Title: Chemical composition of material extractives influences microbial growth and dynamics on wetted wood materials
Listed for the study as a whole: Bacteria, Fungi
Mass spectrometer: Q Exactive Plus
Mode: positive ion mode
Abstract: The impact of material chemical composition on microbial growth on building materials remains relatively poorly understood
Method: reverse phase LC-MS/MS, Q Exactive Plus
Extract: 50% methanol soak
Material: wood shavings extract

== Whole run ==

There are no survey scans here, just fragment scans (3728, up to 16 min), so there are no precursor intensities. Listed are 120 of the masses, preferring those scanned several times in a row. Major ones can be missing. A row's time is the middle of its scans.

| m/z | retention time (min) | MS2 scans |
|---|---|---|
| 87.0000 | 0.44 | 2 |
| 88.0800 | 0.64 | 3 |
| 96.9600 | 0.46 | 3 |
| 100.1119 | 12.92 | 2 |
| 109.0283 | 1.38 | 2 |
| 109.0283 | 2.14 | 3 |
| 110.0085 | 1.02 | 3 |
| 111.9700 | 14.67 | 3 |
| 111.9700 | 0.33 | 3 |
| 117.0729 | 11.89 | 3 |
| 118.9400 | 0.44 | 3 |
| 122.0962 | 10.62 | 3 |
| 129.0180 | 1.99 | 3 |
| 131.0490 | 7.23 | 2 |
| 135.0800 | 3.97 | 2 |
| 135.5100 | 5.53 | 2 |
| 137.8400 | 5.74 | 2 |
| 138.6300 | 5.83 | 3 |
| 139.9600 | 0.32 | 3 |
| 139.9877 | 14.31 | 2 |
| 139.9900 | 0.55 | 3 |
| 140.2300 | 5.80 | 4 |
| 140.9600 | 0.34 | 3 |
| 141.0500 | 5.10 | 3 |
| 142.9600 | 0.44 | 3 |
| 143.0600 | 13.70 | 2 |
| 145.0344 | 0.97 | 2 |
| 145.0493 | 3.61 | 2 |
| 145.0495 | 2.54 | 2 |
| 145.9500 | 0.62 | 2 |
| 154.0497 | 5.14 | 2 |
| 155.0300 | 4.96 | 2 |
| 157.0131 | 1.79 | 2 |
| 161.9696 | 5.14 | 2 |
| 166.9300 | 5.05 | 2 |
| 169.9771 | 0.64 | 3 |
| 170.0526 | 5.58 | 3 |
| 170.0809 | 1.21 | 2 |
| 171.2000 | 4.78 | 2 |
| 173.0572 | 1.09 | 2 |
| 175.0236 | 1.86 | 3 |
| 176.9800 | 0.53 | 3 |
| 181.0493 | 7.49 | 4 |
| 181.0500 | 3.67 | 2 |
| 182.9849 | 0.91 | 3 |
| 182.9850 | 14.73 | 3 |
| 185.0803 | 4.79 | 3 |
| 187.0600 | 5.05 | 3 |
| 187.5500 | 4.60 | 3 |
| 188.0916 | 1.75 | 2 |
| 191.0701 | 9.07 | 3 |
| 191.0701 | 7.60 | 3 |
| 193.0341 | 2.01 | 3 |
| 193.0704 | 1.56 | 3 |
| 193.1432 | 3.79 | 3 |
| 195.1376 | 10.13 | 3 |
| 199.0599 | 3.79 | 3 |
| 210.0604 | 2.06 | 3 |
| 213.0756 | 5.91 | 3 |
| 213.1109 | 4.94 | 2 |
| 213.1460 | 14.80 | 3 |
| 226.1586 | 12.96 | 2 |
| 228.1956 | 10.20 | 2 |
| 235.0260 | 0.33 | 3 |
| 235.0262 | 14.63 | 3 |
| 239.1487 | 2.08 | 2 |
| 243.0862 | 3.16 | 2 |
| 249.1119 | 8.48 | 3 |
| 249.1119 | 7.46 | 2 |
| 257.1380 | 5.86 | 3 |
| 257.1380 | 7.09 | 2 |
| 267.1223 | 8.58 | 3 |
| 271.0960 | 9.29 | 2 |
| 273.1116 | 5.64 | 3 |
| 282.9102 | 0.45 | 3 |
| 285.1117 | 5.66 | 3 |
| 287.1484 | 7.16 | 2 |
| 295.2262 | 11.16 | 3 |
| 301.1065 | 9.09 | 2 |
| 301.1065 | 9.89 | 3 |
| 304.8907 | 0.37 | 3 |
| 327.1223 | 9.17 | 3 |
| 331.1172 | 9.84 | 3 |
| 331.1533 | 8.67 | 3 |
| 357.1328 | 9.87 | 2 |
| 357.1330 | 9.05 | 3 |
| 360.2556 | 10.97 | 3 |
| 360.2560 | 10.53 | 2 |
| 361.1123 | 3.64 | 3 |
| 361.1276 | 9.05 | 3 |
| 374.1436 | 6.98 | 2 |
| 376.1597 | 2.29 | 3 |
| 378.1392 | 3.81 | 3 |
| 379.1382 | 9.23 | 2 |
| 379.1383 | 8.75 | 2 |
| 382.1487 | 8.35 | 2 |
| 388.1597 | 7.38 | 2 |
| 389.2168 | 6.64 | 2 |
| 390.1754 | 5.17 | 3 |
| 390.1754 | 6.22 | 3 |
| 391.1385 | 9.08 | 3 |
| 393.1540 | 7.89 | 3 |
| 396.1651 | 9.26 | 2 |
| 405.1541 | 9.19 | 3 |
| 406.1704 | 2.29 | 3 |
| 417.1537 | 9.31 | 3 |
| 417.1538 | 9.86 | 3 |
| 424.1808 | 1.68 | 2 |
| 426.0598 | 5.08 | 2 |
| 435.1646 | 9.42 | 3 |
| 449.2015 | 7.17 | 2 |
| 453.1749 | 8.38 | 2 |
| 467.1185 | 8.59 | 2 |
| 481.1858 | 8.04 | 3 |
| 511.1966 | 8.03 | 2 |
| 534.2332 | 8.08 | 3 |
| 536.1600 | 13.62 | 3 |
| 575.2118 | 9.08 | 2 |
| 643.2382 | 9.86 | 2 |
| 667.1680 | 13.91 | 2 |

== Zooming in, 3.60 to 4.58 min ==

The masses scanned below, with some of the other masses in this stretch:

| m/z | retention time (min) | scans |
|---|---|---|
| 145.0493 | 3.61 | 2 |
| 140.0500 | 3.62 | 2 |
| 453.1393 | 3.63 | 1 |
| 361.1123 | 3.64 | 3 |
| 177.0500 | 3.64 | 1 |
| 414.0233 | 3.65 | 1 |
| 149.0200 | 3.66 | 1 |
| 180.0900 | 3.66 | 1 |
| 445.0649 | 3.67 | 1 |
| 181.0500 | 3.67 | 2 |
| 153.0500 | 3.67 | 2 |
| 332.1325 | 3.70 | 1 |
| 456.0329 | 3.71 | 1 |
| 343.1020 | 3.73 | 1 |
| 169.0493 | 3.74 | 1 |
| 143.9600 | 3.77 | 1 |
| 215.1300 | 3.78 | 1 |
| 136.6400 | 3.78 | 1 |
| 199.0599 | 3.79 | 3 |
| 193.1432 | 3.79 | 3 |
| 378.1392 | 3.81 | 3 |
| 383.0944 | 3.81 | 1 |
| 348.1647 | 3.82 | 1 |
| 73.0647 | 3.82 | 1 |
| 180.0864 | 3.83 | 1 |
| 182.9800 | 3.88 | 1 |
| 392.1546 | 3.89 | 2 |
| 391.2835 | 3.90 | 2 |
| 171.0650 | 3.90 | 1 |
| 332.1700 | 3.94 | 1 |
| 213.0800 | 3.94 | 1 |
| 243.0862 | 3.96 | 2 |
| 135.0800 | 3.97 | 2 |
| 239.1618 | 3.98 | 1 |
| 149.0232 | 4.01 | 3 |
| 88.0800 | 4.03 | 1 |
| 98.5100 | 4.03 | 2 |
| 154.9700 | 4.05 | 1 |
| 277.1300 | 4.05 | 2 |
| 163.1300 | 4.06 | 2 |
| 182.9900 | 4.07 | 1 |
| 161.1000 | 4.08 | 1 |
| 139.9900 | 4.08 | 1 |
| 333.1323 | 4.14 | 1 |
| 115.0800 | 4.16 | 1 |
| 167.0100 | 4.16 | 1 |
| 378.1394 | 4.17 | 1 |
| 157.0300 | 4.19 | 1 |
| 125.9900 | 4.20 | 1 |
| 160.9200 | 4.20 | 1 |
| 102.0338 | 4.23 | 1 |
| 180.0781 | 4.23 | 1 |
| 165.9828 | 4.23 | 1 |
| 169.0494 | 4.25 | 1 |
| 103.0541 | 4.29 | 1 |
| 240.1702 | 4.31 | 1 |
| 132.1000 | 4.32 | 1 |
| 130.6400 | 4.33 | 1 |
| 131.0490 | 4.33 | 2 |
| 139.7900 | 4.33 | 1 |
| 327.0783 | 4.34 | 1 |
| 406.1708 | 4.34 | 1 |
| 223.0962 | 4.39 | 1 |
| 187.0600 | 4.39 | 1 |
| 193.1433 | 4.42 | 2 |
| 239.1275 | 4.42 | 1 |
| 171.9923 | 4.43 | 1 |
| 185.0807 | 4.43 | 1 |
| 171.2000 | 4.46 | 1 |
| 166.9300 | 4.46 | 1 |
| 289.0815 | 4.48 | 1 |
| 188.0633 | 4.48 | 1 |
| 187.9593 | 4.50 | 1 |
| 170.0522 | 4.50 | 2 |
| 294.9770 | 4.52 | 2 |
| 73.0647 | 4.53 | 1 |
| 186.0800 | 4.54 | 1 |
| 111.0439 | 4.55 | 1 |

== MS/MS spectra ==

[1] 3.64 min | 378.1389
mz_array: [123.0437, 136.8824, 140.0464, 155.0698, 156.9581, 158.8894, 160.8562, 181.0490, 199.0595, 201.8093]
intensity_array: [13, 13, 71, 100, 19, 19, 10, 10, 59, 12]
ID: Likely Glucosyringic acid, COc1cc(C(=O)O)cc(OC)c1OC1OC(CO)C(O)C(O)C1O or a close isomer (C15H20O10, [M+NH4]+). Confidence 0.89. Class: Tannins.
Peaks: 123.0437 C7H7O2+; 140.0464 C7H8O3+•; 155.0698 C8H11O3+; 181.0490 C9H9O4+; 199.0595 C9H11O5+
Chance of each structure for C15H20O10 [M+NH4]+: Glucosyringic acid, COc1cc(C(=O)O)cc(OC)c1OC1OC(CO)C(O)C(O)C1O (0.38); Benzoic acid + 1O, 2MeO, O-Hex, COc1cc(C(=O)OC2OC(CO)C(O)C(O)C2O)cc(OC)c1O (0.12); something else (0.50)

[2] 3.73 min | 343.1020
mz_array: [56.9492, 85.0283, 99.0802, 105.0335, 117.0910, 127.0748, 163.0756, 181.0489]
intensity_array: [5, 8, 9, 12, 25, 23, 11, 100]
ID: Best ion formula, uncertain: C15H19O9+. Confidence 0.72.
Peaks: 85.0283 C4H5O2+; 99.0802 C6H11O+; 105.0335 C7H5O+; 117.0910 C6H13O2+; 127.0748 C7H11O2+; 163.0756 C10H11O2+; 181.0489 C9H9O4+

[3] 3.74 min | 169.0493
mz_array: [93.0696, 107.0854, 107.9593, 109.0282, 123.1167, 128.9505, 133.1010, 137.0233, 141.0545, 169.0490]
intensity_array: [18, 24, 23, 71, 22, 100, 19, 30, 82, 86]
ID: C8H9O4+; most likely C8H8O4 as [M+H]+. No structure assigned.

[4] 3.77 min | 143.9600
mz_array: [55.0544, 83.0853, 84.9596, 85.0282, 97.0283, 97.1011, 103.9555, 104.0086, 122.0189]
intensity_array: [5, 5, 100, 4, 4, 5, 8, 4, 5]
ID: No formula scored well. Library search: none.

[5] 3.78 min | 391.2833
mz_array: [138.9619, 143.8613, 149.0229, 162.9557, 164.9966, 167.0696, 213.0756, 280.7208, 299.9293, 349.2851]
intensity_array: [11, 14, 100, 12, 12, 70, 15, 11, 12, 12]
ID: Best ion formula, uncertain: C24H39O4+. Confidence 0.87. Class: Benzene and substituted derivatives.
Peaks: 149.0229 C8H5O3+; 167.0696 C9H11O3+

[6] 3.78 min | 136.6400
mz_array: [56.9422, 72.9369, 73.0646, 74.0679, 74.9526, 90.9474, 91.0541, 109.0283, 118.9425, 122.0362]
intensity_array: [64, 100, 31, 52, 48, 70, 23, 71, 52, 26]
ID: No formula scored well. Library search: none.

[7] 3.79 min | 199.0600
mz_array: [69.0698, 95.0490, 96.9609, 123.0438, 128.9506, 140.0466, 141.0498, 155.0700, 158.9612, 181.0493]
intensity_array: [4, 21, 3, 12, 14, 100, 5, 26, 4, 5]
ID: Composition C9H11O5+; not identified further. Confidence 1.00.
Peaks: 69.0698 C5H9+; 95.0490 C6H7O+; 123.0438 C7H7O2+; 140.0466 C7H8O3+•; 155.0700 C8H11O3+; 181.0493 C9H9O4+

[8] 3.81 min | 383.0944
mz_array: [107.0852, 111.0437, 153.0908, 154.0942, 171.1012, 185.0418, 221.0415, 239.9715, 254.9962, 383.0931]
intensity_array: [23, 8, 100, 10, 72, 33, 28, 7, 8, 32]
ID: Elutes with scan 1, and the two masses fit one molecule, C15H20O10, as [M+NH4]+ there and [M+Na]+ here. The ion is then C15H20NaO10+.
Peaks: 107.0852 C8H11+; 111.0437 C6H7O2+; 153.0908 C9H13O2+; 171.1012 C9H15O3+; 185.0418 C6H10NaO5+; 221.0415 C9H10NaO5+; 383.0931 precursor

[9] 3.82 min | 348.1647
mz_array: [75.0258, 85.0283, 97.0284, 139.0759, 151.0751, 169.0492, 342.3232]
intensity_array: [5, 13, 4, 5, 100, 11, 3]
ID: Likely COc1cc(CCO)ccc1OC1OC(CO)C(O)C(O)C1O or a close isomer (C15H22O8, [M+NH4]+). Confidence 0.77.
Peaks: 85.0283 C4H5O2+; 97.0284 C5H5O2+; 139.0759 C8H11O2+; 151.0751 C9H11O2+; 169.0492 C8H9O4+
Chance of each structure for C15H22O8 [M+NH4]+: COc1cc(CCO)ccc1OC1OC(CO)C(O)C(O)C1O (0.06); COc1cc(CCOC2OC(CO)C(O)C(O)C2O)ccc1O (0.06); COc1ccc(CCO)cc1OC1OC(CO)C(O)C(O)C1O (in silico) (0.03); something else (0.85)

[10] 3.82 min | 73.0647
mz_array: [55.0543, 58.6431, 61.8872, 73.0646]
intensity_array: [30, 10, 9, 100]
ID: C4H9O+; most likely C4H8O as [M+H]+. No structure assigned. This scan alone may not settle the call. Confidence 0.89.
Peaks: 55.0543 C4H7+; 73.0646 precursor
Chance of each structure for C4H8O [M+H]+: 2-methylpropanal, CC(C)C=O (0.26); Butanone, CCC(C)=O (0.14); Butanal, CCCC=O (0.13); something else (0.47)

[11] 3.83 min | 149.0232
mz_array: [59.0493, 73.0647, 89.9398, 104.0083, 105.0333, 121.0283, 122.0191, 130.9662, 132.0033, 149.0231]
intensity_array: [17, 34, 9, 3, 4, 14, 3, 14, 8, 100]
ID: Best ion formula, uncertain: C8H5O3+. Possibly formed in the source.

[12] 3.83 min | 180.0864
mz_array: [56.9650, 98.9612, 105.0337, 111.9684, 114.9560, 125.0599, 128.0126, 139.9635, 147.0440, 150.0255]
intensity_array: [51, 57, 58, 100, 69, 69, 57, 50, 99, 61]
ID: Best ion formula, uncertain: C6H14NO5+. Much of the strong signal is not assigned to this ion.

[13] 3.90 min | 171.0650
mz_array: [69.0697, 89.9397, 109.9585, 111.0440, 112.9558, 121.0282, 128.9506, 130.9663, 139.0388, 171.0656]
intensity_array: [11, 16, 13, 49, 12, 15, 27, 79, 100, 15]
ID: C8H11O4+; most likely C8H10O4 as [M+H]+. No structure assigned. Confidence 0.96.
Peaks: 69.0697 C5H9+; 111.0440 C6H7O2+; 121.0282 C7H5O2+; 139.0388 C7H7O3+; 171.0656 precursor

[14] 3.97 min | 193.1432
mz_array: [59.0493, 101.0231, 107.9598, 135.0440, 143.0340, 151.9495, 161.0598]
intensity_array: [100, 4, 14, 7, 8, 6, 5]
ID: C9H21O4+; most likely C9H20O4 as [M+H]+. No structure assigned. Confidence 0.95. Class: Organooxygen compounds.
Peaks: 59.0493 C3H7O+
Chance of each structure for C9H20O4 [M+H]+: 2-[2-(2-hydroxypropoxy)propoxy]propan-1-ol, CC(O)COC(C)COC(C)CO (0.26); 3-[3-(3-hydroxypropoxy)propoxy]propan-1-ol, OCCCOCCCOCCCO (0.03); something else (0.71)

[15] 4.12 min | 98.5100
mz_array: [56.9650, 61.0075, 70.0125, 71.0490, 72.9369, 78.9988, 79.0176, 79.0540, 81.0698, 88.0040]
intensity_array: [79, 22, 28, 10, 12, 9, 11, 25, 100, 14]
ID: No formula scored well. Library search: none.

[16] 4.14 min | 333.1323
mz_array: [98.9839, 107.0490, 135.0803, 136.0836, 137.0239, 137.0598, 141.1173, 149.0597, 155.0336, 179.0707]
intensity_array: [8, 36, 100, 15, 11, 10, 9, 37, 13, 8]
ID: Best ion formula, uncertain: C18H21O6+. Confidence 0.81.
Peaks: 107.0490 C7H7O+; 135.0803 C9H11O+; 137.0239 C7H5O3+; 137.0598 C8H9O2+; 149.0597 C9H9O2+; 155.0336 C7H7O4+; 179.0707 C10H11O3+

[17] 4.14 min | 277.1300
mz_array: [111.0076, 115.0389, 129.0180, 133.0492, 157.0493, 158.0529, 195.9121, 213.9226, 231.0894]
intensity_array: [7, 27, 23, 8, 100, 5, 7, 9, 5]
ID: C12H20O7, seen as [M+H]+; assigned to Triethyl citrate, CCOC(=O)CC(O)(CC(=O)OCC)C(=O)OCC. Confidence 0.92.
Peaks: 111.0076 C5H3O3+; 115.0389 C5H7O3+; 129.0180 C5H5O4+; 133.0492 C5H9O4+; 157.0493 C7H9O4+
Chance of each structure for C12H20O7 [M+H]+: Triethyl citrate, CCOC(=O)CC(O)(CC(=O)OCC)C(=O)OCC (0.92); something else (0.08)

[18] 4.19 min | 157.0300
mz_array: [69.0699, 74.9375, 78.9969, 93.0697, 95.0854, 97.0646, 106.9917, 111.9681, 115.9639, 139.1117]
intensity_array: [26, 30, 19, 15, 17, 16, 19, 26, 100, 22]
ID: By mass alone: 93.0697 C7H9+, 69.0699 C5H9+. No formula scored well. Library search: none.

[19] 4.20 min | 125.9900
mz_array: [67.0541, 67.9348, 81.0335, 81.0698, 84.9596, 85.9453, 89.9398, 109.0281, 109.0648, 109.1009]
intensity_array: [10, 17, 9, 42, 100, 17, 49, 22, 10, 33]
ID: No formula scored well. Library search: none.

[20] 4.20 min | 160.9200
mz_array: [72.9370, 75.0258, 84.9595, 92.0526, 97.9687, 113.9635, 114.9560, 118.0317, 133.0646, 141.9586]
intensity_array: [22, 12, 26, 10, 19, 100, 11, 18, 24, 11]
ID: Likely inorganic or metal-containing ion. Confidence 0.80.

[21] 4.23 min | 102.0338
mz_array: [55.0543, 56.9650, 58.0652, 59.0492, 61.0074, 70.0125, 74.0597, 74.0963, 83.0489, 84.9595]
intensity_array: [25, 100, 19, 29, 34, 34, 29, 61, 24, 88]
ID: No formula scored well. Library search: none.

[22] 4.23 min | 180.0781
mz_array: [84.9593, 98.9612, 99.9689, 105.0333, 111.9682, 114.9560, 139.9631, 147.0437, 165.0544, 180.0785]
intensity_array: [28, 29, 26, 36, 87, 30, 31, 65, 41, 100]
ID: No formula scored well. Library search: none.

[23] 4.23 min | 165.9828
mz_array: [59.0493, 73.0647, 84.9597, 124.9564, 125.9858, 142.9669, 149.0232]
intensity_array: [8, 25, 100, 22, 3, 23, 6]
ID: Likely inorganic or metal-containing ion. Confidence 0.80.

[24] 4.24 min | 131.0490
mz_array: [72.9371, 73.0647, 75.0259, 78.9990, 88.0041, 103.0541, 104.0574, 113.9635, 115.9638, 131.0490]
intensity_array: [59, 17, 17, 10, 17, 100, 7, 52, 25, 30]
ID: Composition C9H7O+; not identified further. This scan alone may not settle the call. Much of the strong signal is not assigned to this ion.

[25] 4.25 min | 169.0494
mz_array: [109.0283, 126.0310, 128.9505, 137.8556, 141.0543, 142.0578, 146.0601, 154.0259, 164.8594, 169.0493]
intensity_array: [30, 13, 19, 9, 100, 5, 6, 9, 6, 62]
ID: C8H9O4+; most likely C8H8O4 as [M+H]+. No structure assigned. Confidence 0.93.
Peaks: 109.0283 C6H5O2+; 126.0310 C6H6O3+•; 141.0543 C7H9O3+; 169.0493 precursor
Chance of each structure for C8H8O4 [M+H]+: 2,6-Dimethoxyquinone, COC1=CC(=O)C=C(OC)C1=O (0.16); 2,5-Dimethoxy-1,4-benzoquinone, COC1=CC(=O)C(OC)=CC1=O (0.10); 4,5-dimethoxycyclohexa-3,5-diene-1,2-dione, COC1=CC(=O)C(=O)C=C1OC (0.04); 3,5-dimethoxycyclohexa-3,5-diene-1,2-dione, COC1=CC(=O)C(=O)C(OC)=C1 (0.04); something else (0.66)

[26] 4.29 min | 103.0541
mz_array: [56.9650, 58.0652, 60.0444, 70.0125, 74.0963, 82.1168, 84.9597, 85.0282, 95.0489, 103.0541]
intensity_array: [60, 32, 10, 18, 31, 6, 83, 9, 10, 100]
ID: Composition C8H7+; not identified further. This ion alone may not settle the call.

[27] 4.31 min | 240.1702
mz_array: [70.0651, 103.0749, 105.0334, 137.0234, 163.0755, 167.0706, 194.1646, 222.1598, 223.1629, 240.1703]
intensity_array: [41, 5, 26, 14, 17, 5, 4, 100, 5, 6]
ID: Composition C12H22N3O2+; not identified further. Confidence 0.91.
Peaks: 70.0651 C4H8N+; 103.0749 C5H11O2+; 105.0334 C7H5O+; 194.1646 C11H20N3+; 222.1598 C12H20N3O+; 240.1703 precursor
Chance of each structure for C12H21N3O2 [M+H]+: CCCn1cnc(CC(CCCN)C(=O)O)c1 (0.14); something else (0.86)

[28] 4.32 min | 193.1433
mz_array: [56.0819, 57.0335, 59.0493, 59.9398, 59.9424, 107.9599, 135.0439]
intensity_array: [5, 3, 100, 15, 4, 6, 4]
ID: C9H21O4+; most likely C9H20O4 as [M+H]+. No structure assigned. This scan alone may not settle the call. Confidence 0.90.
Peaks: 59.0493 C3H7O+
Chance of each structure for C9H20O4 [M+H]+: 2-[2-(2-hydroxypropoxy)propoxy]propan-1-ol, CC(O)COC(C)COC(C)CO (0.23); 3-[3-(3-hydroxypropoxy)propoxy]propan-1-ol, OCCCOCCCOCCCO (0.03); something else (0.74)

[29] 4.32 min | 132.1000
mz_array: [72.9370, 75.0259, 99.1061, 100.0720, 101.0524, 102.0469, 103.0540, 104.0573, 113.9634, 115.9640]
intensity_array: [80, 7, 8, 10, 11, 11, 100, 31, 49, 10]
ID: No formula scored well. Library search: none.

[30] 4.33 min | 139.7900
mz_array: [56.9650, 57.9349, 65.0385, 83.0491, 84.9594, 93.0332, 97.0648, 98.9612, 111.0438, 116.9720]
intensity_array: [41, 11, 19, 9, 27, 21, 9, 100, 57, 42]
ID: No formula scored well. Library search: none.

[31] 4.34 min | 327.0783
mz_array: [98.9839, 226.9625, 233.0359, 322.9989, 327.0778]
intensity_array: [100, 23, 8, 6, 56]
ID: Best ion formula, uncertain: C13H21NaO4PS+. Confidence 0.60.
Peaks: 233.0359 C7H15NaO3PS+; 327.0778 precursor

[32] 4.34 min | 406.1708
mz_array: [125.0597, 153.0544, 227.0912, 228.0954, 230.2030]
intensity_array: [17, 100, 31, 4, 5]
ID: Composition C17H28NO10+; not identified further. Confidence 0.91.
Peaks: 125.0597 C7H9O2+; 153.0544 C8H9O3+; 227.0912 C11H15O5+

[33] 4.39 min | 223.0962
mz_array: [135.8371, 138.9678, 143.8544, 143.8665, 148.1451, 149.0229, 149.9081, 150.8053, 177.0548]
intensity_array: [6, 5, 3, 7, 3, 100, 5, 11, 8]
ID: Likely Diethyl phthalate, CCOC(=O)c1ccccc1C(=O)OCC or a close isomer (C12H14O4, [M+H]+). Confidence 0.81.
Peaks: 149.0229 C8H5O3+; 177.0548 C10H9O3+
Chance of each structure for C12H14O4 [M+H]+: Diethyl phthalate, CCOC(=O)c1ccccc1C(=O)OCC (0.36); 3,3-diethoxy-2-benzofuran-1-one, CCOC1(OCC)OC(=O)c2ccccc21 (0.06); ethyl 2-hydroxy-3-propanoylbenzoate, CCOC(=O)c1cccc(C(=O)CC)c1O (0.04); something else (0.54)

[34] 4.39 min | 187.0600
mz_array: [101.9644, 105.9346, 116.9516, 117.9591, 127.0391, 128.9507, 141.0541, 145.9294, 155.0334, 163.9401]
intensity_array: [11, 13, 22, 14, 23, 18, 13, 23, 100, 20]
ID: C8H11O5+; most likely C8H10O5 as [M+H]+. No structure assigned. Confidence 0.96.
Peaks: 127.0391 C6H7O3+; 141.0541 C7H9O3+; 155.0334 C7H7O4+
Chance of each structure for C8H10O5 [M+H]+: methyl 2-(3-methoxy-5-oxo-2H-furan-2-yl)acetate, COC(=O)CC1OC(=O)C=C1OC (0.32); methyl 5-hydroxy-4,5-dimethyl-2-oxofuran-3-carboxylate, COC(=O)C1=C(C)C(C)(O)OC1=O (0.04); something else (0.64)

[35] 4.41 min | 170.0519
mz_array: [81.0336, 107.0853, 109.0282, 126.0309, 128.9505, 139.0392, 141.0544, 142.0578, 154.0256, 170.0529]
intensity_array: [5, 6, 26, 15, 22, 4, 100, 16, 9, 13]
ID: Best ion formula, uncertain: C8H9O4+. The selected precursor is its M+1 isotope peak. Confidence 0.73.

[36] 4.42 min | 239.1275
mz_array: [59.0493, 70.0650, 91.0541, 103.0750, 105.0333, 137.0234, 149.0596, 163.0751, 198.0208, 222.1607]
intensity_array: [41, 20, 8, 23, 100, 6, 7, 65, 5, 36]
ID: By mass alone: 91.0541 C7H7+, 70.0650 C4H8N+, 59.0493 C3H7O+. Possible markers: 70.0650 (proline immonium). No formula scored well. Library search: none.

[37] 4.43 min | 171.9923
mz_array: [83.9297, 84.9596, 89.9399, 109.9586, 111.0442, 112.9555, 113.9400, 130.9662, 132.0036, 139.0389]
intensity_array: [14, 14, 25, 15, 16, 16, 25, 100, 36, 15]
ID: Likely inorganic or metal-containing ion. Confidence 0.80.

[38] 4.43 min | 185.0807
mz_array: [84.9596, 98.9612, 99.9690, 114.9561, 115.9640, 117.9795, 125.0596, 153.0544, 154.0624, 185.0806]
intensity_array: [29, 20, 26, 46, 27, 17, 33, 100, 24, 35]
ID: C9H13O4+; most likely C9H12O4 as [M+H]+. No structure assigned.

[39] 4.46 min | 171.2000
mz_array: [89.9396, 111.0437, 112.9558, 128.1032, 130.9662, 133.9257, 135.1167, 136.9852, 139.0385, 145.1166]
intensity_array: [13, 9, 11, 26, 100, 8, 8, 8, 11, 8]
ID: No formula scored well. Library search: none.

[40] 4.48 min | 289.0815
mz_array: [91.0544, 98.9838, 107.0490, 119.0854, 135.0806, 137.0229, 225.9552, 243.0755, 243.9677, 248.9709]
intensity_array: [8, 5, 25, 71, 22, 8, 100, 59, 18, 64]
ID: Best ion formula, uncertain: C14H13N2O5+. This scan alone may not settle the call. Much of the strong signal is not assigned to this ion.

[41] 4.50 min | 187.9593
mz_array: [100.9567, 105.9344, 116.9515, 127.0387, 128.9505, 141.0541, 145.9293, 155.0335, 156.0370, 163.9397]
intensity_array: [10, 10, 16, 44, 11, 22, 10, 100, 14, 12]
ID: Likely inorganic or metal-containing ion. Confidence 0.80.

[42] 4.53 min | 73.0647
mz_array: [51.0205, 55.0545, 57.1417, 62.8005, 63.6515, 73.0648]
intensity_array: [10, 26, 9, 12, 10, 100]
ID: Composition C4H9O+; not identified further. This scan alone may not settle the call.

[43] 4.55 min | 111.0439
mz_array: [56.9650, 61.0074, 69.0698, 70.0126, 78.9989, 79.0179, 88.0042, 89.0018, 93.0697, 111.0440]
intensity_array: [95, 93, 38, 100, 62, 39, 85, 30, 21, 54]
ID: Composition C6H7O2+; not identified further. Possibly formed in the source. Much of the strong signal is not assigned to this ion.

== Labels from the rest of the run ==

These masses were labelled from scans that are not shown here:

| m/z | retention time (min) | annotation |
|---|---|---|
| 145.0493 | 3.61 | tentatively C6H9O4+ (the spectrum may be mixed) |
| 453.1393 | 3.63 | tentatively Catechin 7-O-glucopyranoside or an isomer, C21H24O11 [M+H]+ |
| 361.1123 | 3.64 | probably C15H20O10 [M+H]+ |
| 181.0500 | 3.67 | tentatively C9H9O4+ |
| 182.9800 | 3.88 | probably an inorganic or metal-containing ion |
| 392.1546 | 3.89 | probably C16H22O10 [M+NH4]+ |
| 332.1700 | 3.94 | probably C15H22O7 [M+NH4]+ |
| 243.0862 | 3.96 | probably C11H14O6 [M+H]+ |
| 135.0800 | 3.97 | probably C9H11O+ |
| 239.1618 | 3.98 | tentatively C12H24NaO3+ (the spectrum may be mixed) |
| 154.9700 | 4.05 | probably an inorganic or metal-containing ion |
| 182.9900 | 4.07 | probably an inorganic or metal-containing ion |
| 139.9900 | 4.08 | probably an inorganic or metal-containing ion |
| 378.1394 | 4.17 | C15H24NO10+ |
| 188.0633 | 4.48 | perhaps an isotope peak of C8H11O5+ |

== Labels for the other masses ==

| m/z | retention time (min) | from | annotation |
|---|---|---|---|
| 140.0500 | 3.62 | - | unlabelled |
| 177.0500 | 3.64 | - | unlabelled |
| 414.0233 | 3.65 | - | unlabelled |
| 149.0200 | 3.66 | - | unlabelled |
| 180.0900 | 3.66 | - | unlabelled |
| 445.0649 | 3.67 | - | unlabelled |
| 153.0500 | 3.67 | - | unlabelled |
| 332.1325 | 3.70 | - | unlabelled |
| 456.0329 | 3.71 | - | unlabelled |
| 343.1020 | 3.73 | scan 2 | tentatively C15H19O9+ |
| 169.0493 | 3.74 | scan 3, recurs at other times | probably C8H8O4 [M+H]+ (perhaps background, or a peak's tail) |
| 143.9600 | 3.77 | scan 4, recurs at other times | unlabelled (perhaps background, or a peak's tail) |
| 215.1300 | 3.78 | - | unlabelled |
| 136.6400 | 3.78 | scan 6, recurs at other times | unlabelled (perhaps background, or a peak's tail) |
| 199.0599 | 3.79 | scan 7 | C9H11O5+ |
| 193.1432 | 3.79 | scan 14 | probably C9H20O4 [M+H]+ |
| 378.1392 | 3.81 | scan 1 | likely Glucosyringic acid or an isomer, C15H20O10 [M+NH4]+ |
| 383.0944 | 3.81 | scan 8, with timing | probably [M+Na]+ of the molecule that gives 378.1392 (likely Glucosyringic acid or an isomer) |
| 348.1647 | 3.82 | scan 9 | likely COc1cc(CCO)ccc1OC1OC(CO)C(O)C(O)C1O or an isomer, C15H22O8 [M+NH4]+ |
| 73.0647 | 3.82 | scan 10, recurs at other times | probably C4H8O [M+H]+ (perhaps background, or a peak's tail) |
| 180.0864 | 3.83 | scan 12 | tentatively C6H14NO5+ (the spectrum may be mixed) |
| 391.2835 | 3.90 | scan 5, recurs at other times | tentatively C24H39O4+ (perhaps background, or a peak's tail) |
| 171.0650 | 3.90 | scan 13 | probably C8H10O4 [M+H]+ |
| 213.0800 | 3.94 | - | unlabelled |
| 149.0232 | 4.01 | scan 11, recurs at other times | tentatively C8H5O3+ (perhaps background, or a peak's tail) |
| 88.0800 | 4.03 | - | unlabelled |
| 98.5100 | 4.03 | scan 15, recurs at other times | unlabelled (perhaps background, or a peak's tail) |
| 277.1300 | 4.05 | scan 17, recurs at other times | Triethyl citrate, C12H20O7 [M+H]+, usually a lab contaminant (perhaps background, or a peak's tail) |
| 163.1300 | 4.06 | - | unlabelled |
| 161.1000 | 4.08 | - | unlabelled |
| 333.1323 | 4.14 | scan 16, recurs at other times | tentatively C18H21O6+ (perhaps background, or a peak's tail) |
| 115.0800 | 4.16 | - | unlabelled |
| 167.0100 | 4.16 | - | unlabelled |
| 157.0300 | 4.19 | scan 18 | unlabelled |
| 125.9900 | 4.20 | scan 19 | unlabelled |
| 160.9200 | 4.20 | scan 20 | probably an inorganic or metal-containing ion |
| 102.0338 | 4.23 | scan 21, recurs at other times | unlabelled (perhaps background, or a peak's tail) |
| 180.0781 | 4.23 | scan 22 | unlabelled |
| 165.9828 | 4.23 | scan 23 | probably an inorganic or metal-containing ion |
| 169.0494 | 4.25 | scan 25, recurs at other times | probably C8H8O4 [M+H]+ (perhaps background, or a peak's tail) |
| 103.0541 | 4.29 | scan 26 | probably C8H7+ |
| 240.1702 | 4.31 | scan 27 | C12H22N3O2+ |
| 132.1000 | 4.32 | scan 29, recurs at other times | unlabelled (perhaps background, or a peak's tail) |
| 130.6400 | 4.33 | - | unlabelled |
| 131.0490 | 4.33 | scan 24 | probably C9H7O+ (the spectrum may be mixed) |
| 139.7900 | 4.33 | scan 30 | unlabelled |
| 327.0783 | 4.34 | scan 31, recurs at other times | tentatively C13H21NaO4PS+ (perhaps background, or a peak's tail) |
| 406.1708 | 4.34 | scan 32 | C17H28NO10+ |
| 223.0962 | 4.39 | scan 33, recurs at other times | likely Diethyl phthalate or an isomer, C12H14O4 [M+H]+, usually a lab contaminant (perhaps background, or a peak's tail) |
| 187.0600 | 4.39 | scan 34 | probably C8H10O5 [M+H]+ |
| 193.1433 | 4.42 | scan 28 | probably C9H20O4 [M+H]+ |
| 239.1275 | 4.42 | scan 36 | unlabelled |
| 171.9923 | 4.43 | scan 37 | probably an inorganic or metal-containing ion |
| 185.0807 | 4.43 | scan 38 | probably C9H12O4 [M+H]+ |
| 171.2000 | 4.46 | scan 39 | unlabelled |
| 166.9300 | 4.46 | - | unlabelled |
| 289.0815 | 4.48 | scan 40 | tentatively C14H13N2O5+ (the spectrum may be mixed) |
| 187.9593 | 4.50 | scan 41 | probably an inorganic or metal-containing ion |
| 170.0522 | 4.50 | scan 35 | perhaps an isotope peak of C8H9O4+ |
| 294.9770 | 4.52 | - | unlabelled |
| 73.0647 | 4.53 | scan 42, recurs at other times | probably C4H9O+ (perhaps background, or a peak's tail) |
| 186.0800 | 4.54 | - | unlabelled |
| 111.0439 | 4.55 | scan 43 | probably C6H7O2+ (the spectrum may be mixed) |

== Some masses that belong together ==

- At 3.81 min, 2 masses probably come from one molecule, likely Glucosyringic acid or an isomer (C15H20O10): 378.1392 [M+NH4]+ and 383.0944 [M+Na]+.